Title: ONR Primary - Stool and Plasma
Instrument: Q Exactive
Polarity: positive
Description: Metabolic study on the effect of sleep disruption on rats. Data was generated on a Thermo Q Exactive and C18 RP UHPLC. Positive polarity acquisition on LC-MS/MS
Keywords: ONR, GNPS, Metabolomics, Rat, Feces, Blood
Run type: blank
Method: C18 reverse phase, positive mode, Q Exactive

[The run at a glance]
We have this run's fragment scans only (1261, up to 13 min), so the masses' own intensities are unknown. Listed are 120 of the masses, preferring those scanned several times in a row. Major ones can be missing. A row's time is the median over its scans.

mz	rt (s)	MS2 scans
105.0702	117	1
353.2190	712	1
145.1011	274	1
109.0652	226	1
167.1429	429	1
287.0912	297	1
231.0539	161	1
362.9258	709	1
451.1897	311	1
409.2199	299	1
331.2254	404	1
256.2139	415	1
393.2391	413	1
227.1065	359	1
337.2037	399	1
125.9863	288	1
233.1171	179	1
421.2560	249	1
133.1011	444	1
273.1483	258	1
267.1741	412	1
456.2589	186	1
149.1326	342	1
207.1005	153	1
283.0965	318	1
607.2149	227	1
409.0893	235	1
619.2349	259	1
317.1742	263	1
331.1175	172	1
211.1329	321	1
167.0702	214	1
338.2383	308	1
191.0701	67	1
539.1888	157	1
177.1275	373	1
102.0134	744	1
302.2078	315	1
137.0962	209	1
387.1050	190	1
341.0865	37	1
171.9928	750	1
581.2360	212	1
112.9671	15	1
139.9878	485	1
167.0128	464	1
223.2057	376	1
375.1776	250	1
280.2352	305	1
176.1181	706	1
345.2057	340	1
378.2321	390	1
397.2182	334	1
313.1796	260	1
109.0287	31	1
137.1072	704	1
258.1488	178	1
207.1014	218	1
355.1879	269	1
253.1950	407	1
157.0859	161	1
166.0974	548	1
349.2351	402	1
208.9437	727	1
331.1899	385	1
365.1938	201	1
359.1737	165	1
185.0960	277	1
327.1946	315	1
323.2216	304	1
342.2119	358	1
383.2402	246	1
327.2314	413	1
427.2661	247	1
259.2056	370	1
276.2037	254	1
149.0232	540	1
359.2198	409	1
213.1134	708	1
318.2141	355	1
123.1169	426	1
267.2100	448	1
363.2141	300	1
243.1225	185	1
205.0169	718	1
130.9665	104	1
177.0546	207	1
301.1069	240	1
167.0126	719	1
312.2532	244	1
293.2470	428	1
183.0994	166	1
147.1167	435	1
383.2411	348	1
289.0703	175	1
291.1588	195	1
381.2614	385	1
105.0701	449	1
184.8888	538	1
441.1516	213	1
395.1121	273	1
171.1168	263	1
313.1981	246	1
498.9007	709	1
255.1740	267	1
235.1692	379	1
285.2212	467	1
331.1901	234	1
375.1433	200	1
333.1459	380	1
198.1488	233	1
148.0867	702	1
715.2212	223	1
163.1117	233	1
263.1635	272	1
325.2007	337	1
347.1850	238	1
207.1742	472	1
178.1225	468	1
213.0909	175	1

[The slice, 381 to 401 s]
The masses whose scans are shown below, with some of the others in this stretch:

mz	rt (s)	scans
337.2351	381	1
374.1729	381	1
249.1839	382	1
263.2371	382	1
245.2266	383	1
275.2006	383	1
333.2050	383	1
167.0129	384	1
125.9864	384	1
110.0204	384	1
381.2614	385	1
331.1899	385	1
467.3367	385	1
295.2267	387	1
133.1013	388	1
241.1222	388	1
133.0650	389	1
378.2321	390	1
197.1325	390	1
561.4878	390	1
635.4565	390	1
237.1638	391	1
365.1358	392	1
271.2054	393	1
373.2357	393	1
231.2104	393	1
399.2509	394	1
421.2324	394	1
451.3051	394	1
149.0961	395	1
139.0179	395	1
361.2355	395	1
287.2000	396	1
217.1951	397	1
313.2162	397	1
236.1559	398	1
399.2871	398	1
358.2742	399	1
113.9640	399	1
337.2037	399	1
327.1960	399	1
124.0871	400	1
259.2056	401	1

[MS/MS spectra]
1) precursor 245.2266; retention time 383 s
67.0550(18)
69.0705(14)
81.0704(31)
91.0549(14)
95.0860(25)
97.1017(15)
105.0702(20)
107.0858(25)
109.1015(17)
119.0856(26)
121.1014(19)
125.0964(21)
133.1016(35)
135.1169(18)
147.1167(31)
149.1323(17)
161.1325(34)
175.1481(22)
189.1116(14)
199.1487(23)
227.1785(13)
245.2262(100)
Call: Ion formula C18H29+; adduct and structure open.
Peak assignments: 67.0550: C5H7+ | 69.0705: C5H9+ | 81.0704: C6H9+ | 91.0549: C7H7+ | 95.0860: C7H11+ | 97.1017: C7H13+ | 105.0702: C8H9+ | 107.0858: C8H11+ | 109.1015: C8H13+ | 119.0856: C9H11+ | 121.1014: C9H13+ | 133.1016: C10H13+ | 135.1169: C10H15+ | 147.1167: C11H15+ (loss of C7H14) | 149.1323: C11H17+ (loss of C7H12) | 161.1325: C12H17+ (loss of C6H12) | 175.1481: C13H19+ (loss of C5H10) | 245.2262: C18H29+ (precursor)

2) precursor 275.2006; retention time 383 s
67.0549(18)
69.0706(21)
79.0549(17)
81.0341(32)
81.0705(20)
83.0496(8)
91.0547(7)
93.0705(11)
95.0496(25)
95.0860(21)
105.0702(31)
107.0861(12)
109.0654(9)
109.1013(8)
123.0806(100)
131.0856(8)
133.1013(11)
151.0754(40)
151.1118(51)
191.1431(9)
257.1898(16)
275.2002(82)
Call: Ion formula C18H27O2+; adduct and structure open.
Peak assignments: 67.0549: C5H7+ | 69.0706: C5H9+ | 79.0549: C6H7+ | 81.0341: C5H5O+ | 81.0705: C6H9+ | 83.0496: C5H7O+ | 91.0547: C7H7+ | 93.0705: C7H9+ | 95.0496: C6H7O+ | 95.0860: C7H11+ | 105.0702: C8H9+ | 107.0861: C8H11+ | 109.0654: C7H9O+ | 109.1013: C8H13+ | 123.0806: C8H11O+ | 131.0856: C10H11+ | 133.1013: C10H13+ | 151.0754: C9H11O2+ | 151.1118: C10H15O+ | 191.1431: C13H19O+ (loss of C5H8O) | 257.1898: C18H25O+ (loss of H2O) | 275.2002: C18H27O2+ (precursor)

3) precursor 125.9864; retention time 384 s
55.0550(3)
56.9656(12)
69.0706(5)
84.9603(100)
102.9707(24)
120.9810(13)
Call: Likely calcium adduct ion: CaC3H4NO2+.

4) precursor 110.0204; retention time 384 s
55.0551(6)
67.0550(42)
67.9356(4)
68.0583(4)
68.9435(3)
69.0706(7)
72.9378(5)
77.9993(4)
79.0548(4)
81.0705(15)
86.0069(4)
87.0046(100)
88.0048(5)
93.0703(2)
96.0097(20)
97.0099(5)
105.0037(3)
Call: No annotation.

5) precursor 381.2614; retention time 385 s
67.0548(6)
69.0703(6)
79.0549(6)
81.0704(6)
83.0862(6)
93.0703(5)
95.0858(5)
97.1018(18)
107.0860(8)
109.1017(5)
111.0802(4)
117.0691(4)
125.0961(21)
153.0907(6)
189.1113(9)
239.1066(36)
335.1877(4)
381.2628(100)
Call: Ion formula probably C20H38NaO5+. This ion alone may not settle the call.
Peak assignments: 67.0548: C5H7+ | 69.0703: C5H9+ | 79.0549: C6H7+ | 81.0704: C6H9+ | 83.0862: C6H11+ | 93.0703: C7H9+ | 95.0858: C7H11+ | 97.1018: C7H13+ | 107.0860: C8H11+ | 109.1017: C8H13+ | 111.0802: C7H11O+ | 125.0961: C8H13O+ | 153.0907: C9H13O2+ | 381.2628: C20H38NaO5+ (precursor)

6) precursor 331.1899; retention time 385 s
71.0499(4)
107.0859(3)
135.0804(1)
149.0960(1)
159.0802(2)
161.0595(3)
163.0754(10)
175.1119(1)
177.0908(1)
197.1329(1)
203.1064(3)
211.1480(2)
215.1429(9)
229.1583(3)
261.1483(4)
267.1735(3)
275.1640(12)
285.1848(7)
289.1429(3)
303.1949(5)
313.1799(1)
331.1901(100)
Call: Ion formula probably C20H27O4+.
Peak assignments: 71.0499: C4H7O+ | 107.0859: C8H11+ | 135.0804: C9H11O+ | 149.0960: C10H13O+ | 159.0802: C11H11O+ | 161.0595: C10H9O2+ | 163.0754: C10H11O2+ | 175.1119: C12H15O+ | 177.0908: C11H13O2+ | 197.1329: C15H17+ | 203.1064: C13H15O2+ | 211.1480: C16H19+ | 215.1429: C15H19O+ | 229.1583: C16H21O+ | 261.1483: C16H21O3+ (loss of C4H6O) | 275.1640: C17H23O3+ (loss of C3H4O) | 285.1848: C19H25O2+ (loss of CH2O2) | 313.1799: C20H25O3+ (loss of H2O) | 331.1901: C20H27O4+ (precursor)

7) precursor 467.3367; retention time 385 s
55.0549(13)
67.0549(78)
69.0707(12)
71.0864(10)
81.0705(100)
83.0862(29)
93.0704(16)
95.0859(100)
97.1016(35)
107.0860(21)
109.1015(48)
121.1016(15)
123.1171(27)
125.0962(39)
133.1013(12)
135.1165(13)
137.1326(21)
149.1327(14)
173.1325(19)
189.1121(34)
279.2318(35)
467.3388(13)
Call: Ion formula C27H47O6+; adduct and structure open. Likely class: Fatty Acyls.
Peak assignments: 55.0549: C4H7+ | 67.0549: C5H7+ | 69.0707: C5H9+ | 71.0864: C5H11+ | 81.0705: C6H9+ | 83.0862: C6H11+ | 93.0704: C7H9+ | 95.0859: C7H11+ | 97.1016: C7H13+ | 107.0860: C8H11+ | 109.1015: C8H13+ | 121.1016: C9H13+ | 123.1171: C9H15+ | 125.0962: C8H13O+ | 133.1013: C10H13+ | 135.1165: C10H15+ | 137.1326: C10H17+ | 149.1327: C11H17+ | 173.1325: C13H17+ | 189.1121: C9H17O4+ | 279.2318: C18H31O2+ | 467.3388: C27H47O6+ (precursor)

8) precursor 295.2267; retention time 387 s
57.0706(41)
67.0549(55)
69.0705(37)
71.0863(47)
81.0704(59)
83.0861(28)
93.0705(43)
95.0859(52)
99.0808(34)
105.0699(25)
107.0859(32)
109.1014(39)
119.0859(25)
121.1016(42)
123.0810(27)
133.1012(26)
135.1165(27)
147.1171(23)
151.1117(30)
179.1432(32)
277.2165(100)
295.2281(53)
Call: Ion formula C18H31O3+; adduct and structure open.
Peak assignments: 57.0706: C4H9+ | 67.0549: C5H7+ | 69.0705: C5H9+ | 71.0863: C5H11+ | 81.0704: C6H9+ | 83.0861: C6H11+ | 93.0705: C7H9+ | 95.0859: C7H11+ | 99.0808: C6H11O+ | 105.0699: C8H9+ | 107.0859: C8H11+ | 109.1014: C8H13+ | 119.0859: C9H11+ | 121.1016: C9H13+ | 123.0810: C8H11O+ | 133.1012: C10H13+ | 135.1165: C10H15+ | 147.1171: C11H15+ | 151.1117: C10H15O+ | 179.1432: C12H19O+ | 277.2165: C18H29O2+ (loss of H2O) | 295.2281: C18H31O3+ (precursor)

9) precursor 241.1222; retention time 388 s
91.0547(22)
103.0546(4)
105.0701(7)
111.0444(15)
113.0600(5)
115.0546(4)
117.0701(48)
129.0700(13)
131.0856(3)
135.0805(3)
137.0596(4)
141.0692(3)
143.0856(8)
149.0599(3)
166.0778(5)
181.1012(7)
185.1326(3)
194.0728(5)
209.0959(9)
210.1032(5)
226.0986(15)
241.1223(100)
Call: Ion formula C16H17O2+; adduct and structure open.
Peak assignments: 91.0547: C7H7+ | 103.0546: C8H7+ | 105.0701: C8H9+ | 111.0444: C6H7O2+ | 113.0600: C6H9O2+ | 115.0546: C9H7+ | 117.0701: C9H9+ | 129.0700: C10H9+ | 131.0856: C10H11+ | 135.0805: C9H11O+ | 137.0596: C8H9O2+ | 143.0856: C11H11+ (loss of C5H6O2) | 149.0599: C9H9O2+ (loss of C7H8) | 166.0778: C13H10+• | 181.1012: C14H13+ (loss of C2H4O2) | 185.1326: C14H17+ (loss of C2O2) | 194.0728: C14H10O+• | 209.0959: C15H13O+ (loss of CH4O) | 226.0986: C15H14O2+• | 241.1223: C16H17O2+ (precursor)

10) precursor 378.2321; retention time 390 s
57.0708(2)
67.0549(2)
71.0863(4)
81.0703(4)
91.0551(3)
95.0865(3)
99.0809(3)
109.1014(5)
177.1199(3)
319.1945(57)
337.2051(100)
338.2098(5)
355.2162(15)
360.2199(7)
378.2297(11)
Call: Candidate ion formulas, none certain: C18H36NO5S+, score 0.13. Fragments with one fitting formula: 109.1014 C8H13+.

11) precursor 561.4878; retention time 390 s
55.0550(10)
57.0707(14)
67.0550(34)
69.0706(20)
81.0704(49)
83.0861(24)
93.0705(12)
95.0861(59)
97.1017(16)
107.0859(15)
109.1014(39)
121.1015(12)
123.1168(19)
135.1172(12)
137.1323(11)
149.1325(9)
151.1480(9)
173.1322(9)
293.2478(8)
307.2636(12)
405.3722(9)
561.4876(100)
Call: Ion formula C36H65O4+; adduct and structure open.
Peak assignments: 55.0550: C4H7+ | 57.0707: C4H9+ | 67.0550: C5H7+ | 69.0706: C5H9+ | 81.0704: C6H9+ | 83.0861: C6H11+ | 93.0705: C7H9+ | 95.0861: C7H11+ | 97.1017: C7H13+ | 107.0859: C8H11+ | 109.1014: C8H13+ | 121.1015: C9H13+ | 123.1168: C9H15+ | 135.1172: C10H15+ | 137.1323: C10H17+ | 149.1325: C11H17+ | 151.1480: C11H19+ | 173.1322: C13H17+ | 293.2478: C19H33O2+ | 307.2636: C20H35O2+ | 561.4876: C36H65O4+ (precursor)

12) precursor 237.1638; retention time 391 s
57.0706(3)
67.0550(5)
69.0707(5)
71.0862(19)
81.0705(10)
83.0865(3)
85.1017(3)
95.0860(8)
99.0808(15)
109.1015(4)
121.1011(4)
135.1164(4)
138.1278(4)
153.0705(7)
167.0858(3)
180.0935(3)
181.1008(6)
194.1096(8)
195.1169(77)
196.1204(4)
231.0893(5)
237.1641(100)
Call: Ion formula probably C18H21+.
Peak assignments: 57.0706: C4H9+ | 67.0550: C5H7+ | 69.0707: C5H9+ | 71.0862: C5H11+ | 81.0705: C6H9+ | 83.0865: C6H11+ | 85.1017: C6H13+ | 95.0860: C7H11+ | 109.1015: C8H13+ | 121.1011: C9H13+ | 135.1164: C10H15+ | 153.0705: C12H9+ (loss of C6H12) | 167.0858: C13H11+ (loss of C5H10) | 181.1008: C14H13+ (loss of C4H8) | 194.1096: C15H14+• | 195.1169: C15H15+ (loss of C3H6) | 237.1641: C18H21+ (precursor)

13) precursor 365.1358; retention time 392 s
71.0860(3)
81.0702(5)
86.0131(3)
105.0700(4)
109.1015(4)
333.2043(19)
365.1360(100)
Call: Fragments with one fitting formula: 109.1015 C8H13+, 105.0700 C8H9+, 81.0702 C6H9+, 71.0860 C5H11+.

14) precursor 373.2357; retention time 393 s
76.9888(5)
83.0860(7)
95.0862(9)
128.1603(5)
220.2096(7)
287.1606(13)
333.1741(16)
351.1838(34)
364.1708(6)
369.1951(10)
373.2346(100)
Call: Fragments with one fitting formula: 95.0862 C7H11+, 83.0860 C6H11+.

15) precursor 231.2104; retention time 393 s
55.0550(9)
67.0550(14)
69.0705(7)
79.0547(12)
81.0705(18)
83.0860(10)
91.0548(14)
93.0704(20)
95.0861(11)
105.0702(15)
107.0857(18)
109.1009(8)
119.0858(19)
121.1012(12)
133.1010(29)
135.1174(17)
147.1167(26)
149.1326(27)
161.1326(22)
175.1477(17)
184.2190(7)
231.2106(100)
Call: Ion formula C17H27+; adduct and structure open.
Peak assignments: 55.0550: C4H7+ | 67.0550: C5H7+ | 69.0705: C5H9+ | 79.0547: C6H7+ | 81.0705: C6H9+ | 83.0860: C6H11+ | 91.0548: C7H7+ | 93.0704: C7H9+ | 95.0861: C7H11+ | 105.0702: C8H9+ | 107.0857: C8H11+ | 109.1009: C8H13+ | 119.0858: C9H11+ | 121.1012: C9H13+ | 133.1010: C10H13+ (loss of C7H14) | 135.1174: C10H15+ (loss of C7H12) | 147.1167: C11H15+ (loss of C6H12) | 149.1326: C11H17+ (loss of C6H10) | 161.1326: C12H17+ (loss of C5H10) | 175.1477: C13H19+ (loss of C4H8) | 231.2106: C17H27+ (precursor)

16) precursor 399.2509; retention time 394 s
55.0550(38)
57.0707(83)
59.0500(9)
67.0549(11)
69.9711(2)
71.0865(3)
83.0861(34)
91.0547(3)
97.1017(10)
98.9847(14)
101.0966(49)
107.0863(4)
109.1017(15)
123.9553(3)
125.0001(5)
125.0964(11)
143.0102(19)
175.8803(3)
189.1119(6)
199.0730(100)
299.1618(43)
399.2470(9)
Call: C18H39O7P, seen as [M+H]+; assigned to Tri(butoxyethyl)phosphate, CCCCOCCOP(=O)(OCCOCCCC)OCCOCCCC. Likely class: Organic phosphoric acids and derivatives.
Peak assignments: 55.0550: C4H7+ | 57.0707: C4H9+ (piece *CCCC) | 59.0500: C3H7O+ | 67.0549: C5H7+ | 83.0861: C6H11+ | 97.1017: C7H13+ | 98.9847: H4O4P+ | 101.0966: C6H13O+ (piece *CCOCCCC) | 109.1017: C8H13+ | 125.0001: C2H6O4P+ | 125.0964: C8H13O+ | 143.0102: C2H8O5P+ | 189.1119: C9H17O4+ | 199.0730: C6H16O5P+ | 299.1618: C12H28O6P+ (piece *OP(=O)(OCCOCCCC)OCCOCCCC) | 399.2470: C18H40O7P+ (precursor)
Structure candidates for C18H39O7P [M+H]+, most likely first: Tri(butoxyethyl)phosphate, CCCCOCCOP(=O)(OCCOCCCC)OCCOCCCC, p=96% | none of these, p=4%

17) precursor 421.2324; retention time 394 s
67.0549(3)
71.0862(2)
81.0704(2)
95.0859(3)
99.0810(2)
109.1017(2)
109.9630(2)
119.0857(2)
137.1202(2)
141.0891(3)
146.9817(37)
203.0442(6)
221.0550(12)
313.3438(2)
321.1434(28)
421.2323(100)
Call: Appears at about the same time as scan 16, and the two masses fit one molecule, C18H39O7P, as [M+H]+ there and [M+Na]+ here. So this ion is probably C18H39NaO7P+.
Peak assignments: 67.0549: C5H7+ | 71.0862: C5H11+ | 81.0704: C6H9+ | 95.0859: C7H11+ | 99.0810: C6H11O+ | 109.1017: C8H13+ | 119.0857: C9H11+ | 141.0891: C6H14NaO2+ | 146.9817: C2H5NaO4P+ | 203.0442: C6H13NaO4P+ | 221.0550: C6H15NaO5P+ | 421.2323: C18H39NaO7P+ (precursor)
Structure candidates for C18H39O7P [M+Na]+, most likely first: Tri(butoxyethyl)phosphate, CCCCOCCOP(=O)(OCCOCCCC)OCCOCCCC, p=17% | none of these, p=83%

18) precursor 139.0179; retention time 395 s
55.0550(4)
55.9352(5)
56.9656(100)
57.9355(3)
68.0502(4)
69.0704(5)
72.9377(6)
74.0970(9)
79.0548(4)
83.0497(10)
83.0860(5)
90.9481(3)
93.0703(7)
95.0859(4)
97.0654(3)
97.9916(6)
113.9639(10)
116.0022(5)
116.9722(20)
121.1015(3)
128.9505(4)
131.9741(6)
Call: Reads as inorganic or metal-containing ion.

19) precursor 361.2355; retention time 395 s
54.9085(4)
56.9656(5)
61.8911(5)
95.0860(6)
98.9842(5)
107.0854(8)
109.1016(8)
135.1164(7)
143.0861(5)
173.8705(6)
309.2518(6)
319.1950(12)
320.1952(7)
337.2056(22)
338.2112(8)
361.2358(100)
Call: Fragments with one fitting formula: 143.0861 C11H11+, 109.1016 C8H13+, 107.0854 C8H11+, 95.0860 C7H11+.

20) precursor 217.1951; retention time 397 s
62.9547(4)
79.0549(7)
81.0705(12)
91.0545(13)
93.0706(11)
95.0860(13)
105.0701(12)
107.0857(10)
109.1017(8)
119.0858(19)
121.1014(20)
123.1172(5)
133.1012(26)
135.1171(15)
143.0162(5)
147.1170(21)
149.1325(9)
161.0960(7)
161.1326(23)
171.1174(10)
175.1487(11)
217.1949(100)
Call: Ion formula C16H25+; adduct and structure open.
Peak assignments: 79.0549: C6H7+ | 81.0705: C6H9+ | 91.0545: C7H7+ | 93.0706: C7H9+ | 95.0860: C7H11+ | 105.0701: C8H9+ | 107.0857: C8H11+ | 109.1017: C8H13+ | 119.0858: C9H11+ (loss of C7H14) | 121.1014: C9H13+ (loss of C7H12) | 123.1172: C9H15+ (loss of C7H10) | 133.1012: C10H13+ (loss of C6H12) | 135.1171: C10H15+ (loss of C6H10) | 147.1170: C11H15+ (loss of C5H10) | 149.1325: C11H17+ (loss of C5H8) | 161.1326: C12H17+ (loss of C4H8) | 175.1487: C13H19+ (loss of C3H6) | 217.1949: C16H25+ (precursor)

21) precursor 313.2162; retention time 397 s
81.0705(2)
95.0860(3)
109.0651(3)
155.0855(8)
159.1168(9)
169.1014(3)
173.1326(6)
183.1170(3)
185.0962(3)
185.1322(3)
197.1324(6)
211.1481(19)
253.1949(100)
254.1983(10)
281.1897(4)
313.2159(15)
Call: Ion formula C21H29O2+; adduct and structure open. Likely class: Prenol lipids.
Peak assignments: 155.0855: C12H11+ | 159.1168: C12H15+ | 173.1326: C13H17+ | 197.1324: C15H17+ | 211.1481: C16H19+ | 253.1949: C19H25+ (loss of C2H4O2) | 281.1897: C20H25O+ (loss of CH4O) | 313.2159: C21H29O2+ (precursor)

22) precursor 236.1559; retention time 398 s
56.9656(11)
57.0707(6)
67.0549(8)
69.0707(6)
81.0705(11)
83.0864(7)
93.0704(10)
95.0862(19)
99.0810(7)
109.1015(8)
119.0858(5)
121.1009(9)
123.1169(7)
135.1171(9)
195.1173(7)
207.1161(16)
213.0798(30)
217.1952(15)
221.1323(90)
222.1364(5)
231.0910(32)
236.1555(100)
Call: Unknown.

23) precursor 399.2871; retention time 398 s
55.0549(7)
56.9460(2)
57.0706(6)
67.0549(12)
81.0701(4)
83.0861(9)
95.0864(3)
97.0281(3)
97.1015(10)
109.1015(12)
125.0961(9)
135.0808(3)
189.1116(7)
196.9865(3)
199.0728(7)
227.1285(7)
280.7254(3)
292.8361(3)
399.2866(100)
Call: Candidate ion formulas, none certain: C24H40NaO3+, score 0.36. Fragments with one fitting formula: 135.0808 C9H11O+, 125.0961 C8H13O+, 109.1015 C8H13+, 97.1015 C7H13+, 83.0861 C6H11+, 81.0701 C6H9+, 67.0549 C5H7+, 55.0549 C4H7+.

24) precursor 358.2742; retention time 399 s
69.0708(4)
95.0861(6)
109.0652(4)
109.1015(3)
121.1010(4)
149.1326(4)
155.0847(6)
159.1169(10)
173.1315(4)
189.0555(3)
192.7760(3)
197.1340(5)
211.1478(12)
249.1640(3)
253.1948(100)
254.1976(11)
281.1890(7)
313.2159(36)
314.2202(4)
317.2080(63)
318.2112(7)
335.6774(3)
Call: Fragments with one fitting formula: 159.1169 C12H15+, 95.0861 C7H11+.

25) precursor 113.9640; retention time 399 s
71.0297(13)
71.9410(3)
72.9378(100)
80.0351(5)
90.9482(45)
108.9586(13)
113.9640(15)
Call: Likely iron adduct ion: FeC2H4NO+.

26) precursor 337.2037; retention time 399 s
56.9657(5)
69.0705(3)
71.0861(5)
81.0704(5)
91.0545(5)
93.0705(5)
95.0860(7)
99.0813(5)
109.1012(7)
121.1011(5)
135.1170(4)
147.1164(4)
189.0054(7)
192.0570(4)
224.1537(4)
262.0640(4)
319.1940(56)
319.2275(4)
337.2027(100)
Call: Candidate ion formulas, none certain: C19H30ClN2O+, score 0.44; C18H30N2O2P+, score 0.09. Mass differences fit H2O to 319.1940. Fragments with one fitting formula: 135.1170 C10H15+, 121.1011 C9H13+, 109.1012 C8H13+, 95.0860 C7H11+, 93.0705 C7H9+, 91.0545 C7H7+, 81.0704 C6H9+, 71.0861 C5H11+, 69.0705 C5H9+.

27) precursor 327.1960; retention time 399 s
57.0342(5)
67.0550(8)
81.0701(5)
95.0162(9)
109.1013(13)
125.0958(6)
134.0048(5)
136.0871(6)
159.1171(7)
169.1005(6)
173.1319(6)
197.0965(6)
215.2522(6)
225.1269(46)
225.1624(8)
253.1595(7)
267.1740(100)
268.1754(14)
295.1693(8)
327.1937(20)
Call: Ion formula C21H27O3+; adduct and structure open.

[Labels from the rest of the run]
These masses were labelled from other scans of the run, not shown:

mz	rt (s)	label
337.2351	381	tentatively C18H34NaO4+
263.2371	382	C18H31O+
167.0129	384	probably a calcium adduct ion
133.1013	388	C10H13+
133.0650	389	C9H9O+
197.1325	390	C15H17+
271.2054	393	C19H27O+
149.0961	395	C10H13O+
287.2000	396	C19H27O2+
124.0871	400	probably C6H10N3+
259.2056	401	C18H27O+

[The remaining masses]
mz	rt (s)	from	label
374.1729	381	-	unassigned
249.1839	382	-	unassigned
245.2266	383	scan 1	C18H29+
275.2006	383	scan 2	C18H27O2+
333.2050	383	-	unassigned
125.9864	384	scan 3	probably a calcium adduct ion
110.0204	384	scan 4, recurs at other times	unassigned (perhaps background, or a peak's tail)
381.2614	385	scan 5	tentatively C20H38NaO5+
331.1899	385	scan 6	tentatively C20H27O4+
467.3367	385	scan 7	C27H47O6+
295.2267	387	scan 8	C18H31O3+
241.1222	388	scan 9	C16H17O2+
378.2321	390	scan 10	unassigned
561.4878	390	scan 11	C36H65O4+
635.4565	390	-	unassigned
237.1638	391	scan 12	tentatively C18H21+
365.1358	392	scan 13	unassigned
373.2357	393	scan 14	unassigned
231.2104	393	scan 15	C17H27+
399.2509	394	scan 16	Tri(butoxyethyl)phosphate, C18H39O7P [M+H]+, usually a lab contaminant
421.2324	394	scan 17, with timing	probably [M+Na]+ of the molecule that gives 399.2509 (Tri(butoxyethyl)phosphate), usually a lab contaminant
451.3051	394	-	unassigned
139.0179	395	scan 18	probably an inorganic or metal-containing ion
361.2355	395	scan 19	unassigned
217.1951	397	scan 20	C16H25+
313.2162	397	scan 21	C21H29O2+
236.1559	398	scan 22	unassigned
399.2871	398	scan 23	unassigned
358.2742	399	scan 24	unassigned
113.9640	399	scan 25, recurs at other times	probably an iron adduct ion (perhaps background, or a peak's tail)
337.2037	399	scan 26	unassigned
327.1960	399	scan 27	probably C21H27O3+

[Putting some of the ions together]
- At 394 s, 2 masses probably come from one molecule, Tri(butoxyethyl)phosphate (C18H39O7P), usually a lab contaminant: 399.2509 [M+H]+ and 421.2324 [M+Na]+.